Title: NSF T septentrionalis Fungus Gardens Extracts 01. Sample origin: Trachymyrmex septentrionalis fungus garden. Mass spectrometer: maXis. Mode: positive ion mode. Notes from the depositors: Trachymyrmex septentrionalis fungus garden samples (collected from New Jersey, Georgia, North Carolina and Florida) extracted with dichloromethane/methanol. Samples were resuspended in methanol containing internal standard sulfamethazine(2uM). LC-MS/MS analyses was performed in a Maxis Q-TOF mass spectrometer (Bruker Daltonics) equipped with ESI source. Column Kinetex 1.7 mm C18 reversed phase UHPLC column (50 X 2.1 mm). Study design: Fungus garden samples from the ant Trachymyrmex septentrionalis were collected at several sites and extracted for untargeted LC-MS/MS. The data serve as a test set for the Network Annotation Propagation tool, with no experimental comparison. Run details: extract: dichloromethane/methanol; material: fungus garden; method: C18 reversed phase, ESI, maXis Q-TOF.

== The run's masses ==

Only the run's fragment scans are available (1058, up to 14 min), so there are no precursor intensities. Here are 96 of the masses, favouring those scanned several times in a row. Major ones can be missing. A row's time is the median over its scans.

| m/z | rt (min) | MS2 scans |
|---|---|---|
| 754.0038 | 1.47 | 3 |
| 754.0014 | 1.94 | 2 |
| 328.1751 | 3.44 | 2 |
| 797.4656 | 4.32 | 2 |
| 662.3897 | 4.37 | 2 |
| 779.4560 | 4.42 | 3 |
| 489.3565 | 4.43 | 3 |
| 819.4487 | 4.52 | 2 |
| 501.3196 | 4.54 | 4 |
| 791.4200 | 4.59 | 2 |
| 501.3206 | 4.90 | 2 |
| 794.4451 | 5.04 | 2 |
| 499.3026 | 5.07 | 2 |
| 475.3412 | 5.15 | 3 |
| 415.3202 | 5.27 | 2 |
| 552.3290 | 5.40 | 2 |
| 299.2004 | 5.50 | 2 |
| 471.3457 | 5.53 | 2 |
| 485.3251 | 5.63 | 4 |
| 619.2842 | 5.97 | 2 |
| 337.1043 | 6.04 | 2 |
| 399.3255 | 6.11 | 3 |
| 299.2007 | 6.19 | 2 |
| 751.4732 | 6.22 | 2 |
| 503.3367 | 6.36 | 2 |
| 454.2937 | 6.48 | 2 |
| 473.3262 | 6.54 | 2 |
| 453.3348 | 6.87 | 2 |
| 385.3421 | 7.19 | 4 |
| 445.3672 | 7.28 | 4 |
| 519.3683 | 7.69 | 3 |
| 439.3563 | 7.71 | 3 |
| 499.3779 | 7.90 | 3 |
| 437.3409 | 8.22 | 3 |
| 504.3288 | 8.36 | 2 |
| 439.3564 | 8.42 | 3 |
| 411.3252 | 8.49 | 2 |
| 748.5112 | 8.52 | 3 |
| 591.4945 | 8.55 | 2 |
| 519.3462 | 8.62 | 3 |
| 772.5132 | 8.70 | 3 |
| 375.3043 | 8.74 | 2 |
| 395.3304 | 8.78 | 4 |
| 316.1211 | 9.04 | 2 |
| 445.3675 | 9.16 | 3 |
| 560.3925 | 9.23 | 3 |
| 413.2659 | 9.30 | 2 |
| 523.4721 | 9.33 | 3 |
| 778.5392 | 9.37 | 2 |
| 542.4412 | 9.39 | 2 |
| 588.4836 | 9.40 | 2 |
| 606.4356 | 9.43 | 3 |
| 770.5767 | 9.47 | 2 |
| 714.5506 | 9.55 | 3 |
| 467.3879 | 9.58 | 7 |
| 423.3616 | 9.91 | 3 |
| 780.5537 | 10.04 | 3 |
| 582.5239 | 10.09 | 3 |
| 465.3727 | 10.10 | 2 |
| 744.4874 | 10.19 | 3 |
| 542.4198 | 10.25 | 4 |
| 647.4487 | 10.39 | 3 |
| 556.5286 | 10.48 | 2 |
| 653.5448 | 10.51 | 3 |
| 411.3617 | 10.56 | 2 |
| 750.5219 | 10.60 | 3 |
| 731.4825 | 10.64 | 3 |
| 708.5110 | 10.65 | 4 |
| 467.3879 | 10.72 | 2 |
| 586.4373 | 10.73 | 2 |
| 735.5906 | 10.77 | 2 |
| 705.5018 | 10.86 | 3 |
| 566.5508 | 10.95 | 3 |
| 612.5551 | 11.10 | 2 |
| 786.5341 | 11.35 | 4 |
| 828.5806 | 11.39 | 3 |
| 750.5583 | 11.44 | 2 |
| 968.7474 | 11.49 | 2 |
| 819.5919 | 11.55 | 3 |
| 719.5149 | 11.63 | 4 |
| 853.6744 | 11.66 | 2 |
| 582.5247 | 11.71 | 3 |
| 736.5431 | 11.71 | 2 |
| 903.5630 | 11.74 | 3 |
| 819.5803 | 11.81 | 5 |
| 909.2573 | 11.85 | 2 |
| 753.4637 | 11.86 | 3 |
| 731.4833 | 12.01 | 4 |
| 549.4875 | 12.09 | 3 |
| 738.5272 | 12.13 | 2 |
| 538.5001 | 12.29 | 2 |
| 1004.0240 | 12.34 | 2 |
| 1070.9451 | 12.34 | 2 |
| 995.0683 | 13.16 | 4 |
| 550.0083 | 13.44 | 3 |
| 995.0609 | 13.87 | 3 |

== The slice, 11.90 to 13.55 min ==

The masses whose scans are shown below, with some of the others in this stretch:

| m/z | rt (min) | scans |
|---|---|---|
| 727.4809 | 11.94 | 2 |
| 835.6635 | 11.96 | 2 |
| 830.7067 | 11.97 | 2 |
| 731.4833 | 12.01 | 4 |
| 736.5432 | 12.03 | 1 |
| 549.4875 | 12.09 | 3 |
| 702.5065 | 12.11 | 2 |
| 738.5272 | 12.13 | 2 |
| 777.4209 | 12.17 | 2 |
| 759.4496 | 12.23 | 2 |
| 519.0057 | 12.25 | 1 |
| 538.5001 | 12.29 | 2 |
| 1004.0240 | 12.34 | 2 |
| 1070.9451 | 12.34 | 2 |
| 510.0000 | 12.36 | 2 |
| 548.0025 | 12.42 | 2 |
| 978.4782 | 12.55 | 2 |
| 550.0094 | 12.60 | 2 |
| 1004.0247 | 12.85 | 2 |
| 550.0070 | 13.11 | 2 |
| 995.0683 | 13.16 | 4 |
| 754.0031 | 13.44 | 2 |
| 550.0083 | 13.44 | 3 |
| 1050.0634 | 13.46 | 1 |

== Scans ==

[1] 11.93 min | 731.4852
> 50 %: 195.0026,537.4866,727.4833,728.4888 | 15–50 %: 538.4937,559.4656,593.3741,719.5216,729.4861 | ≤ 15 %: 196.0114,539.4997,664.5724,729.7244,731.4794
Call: Tentative composition C39H72O10P+. Much of the strong signal is not assigned to this ion.

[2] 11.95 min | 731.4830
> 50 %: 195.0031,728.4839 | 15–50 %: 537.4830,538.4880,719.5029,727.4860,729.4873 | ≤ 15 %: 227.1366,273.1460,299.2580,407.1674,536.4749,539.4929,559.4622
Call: Ion C37H73NaO10P+, likely [M+Na]+ of C37H73O10P; structure open.
Peaks: 195.0031 C3H9NaO6P+; 299.2580 C18H35O3+; 537.4830 C32H66NaO4+

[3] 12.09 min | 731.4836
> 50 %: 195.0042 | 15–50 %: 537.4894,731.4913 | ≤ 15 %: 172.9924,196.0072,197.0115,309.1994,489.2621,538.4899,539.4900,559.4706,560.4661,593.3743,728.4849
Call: Ion C37H73NaO10P+, likely [M+Na]+ of C37H73O10P; structure open.
Peaks: 537.4894 C34H65O4+; 731.4913 C37H73NaO10P+ (precursor)

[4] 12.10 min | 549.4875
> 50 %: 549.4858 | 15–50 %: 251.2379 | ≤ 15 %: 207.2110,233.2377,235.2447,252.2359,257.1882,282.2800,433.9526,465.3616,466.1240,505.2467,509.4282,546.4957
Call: Tentative composition C35H65O4+.

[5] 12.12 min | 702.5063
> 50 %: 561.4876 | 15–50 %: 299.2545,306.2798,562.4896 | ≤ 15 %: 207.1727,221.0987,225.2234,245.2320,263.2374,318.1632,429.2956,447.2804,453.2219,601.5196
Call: Lipid: PE 33:2 (C38H72NO8P, [M+H]+). Sum composition; the individual chains are not resolved.
Peaks: 263.2374 C18H31O+; 306.2798 C20H36NO+; 429.2956 C20H46O7P+; 561.4876 C36H65O4+

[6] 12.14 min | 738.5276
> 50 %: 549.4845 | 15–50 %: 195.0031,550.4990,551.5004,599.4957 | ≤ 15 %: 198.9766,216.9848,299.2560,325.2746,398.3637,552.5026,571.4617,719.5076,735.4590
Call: [M+NH4]+ of PG 32:1, C38H73O10P (rule-based lipid annotation). Sum composition; the individual chains are not resolved.
Peaks: 325.2746 C20H37O3+; 551.5004 C35H67O4+

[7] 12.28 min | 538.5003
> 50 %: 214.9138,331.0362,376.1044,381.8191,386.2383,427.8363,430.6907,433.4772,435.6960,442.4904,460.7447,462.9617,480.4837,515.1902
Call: Reads as inorganic or metal-containing ion.

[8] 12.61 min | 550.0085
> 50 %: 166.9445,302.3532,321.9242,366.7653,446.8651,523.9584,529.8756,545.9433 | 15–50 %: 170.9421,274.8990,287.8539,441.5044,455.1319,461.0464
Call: Reads as inorganic or metal-containing ion.

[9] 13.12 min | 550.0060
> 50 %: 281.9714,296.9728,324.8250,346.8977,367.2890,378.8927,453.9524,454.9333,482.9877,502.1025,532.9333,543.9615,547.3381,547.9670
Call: Reads as inorganic or metal-containing ion.

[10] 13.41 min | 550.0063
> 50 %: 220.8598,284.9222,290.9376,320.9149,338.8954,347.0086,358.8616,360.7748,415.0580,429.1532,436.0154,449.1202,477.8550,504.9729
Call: Reads as inorganic or metal-containing ion.

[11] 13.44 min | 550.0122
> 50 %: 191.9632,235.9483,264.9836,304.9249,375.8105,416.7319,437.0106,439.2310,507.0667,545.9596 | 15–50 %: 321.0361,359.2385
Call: Reads as inorganic or metal-containing ion.

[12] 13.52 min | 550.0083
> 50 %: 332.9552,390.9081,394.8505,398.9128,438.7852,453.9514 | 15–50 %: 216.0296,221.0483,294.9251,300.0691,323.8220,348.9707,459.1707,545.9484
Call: Reads as inorganic or metal-containing ion.

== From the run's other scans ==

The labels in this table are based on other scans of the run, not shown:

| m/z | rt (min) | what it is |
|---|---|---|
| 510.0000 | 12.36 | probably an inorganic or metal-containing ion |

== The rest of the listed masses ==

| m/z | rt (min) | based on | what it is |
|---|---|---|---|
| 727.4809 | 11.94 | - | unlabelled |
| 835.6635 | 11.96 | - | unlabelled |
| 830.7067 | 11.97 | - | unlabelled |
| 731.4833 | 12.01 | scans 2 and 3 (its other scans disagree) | probably C37H73O10P [M+Na]+ |
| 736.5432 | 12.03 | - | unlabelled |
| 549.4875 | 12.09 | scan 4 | tentatively C35H65O4+ |
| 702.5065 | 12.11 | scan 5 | PE 33:2, C38H72NO8P [M+H]+ |
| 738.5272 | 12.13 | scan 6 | PG 32:1 or its isomer BMP, C38H73O10P [M+NH4]+ |
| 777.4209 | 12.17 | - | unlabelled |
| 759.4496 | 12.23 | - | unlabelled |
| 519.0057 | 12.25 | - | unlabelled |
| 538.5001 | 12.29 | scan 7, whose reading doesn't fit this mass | unlabelled |
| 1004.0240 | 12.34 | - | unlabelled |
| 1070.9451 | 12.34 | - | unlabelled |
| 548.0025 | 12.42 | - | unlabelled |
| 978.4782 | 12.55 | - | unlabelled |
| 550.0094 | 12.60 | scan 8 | probably an inorganic or metal-containing ion |
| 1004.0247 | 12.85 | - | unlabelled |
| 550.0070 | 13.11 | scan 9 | probably an inorganic or metal-containing ion |
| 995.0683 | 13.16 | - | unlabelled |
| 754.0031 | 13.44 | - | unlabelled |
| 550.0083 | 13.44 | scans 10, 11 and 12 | probably an inorganic or metal-containing ion |
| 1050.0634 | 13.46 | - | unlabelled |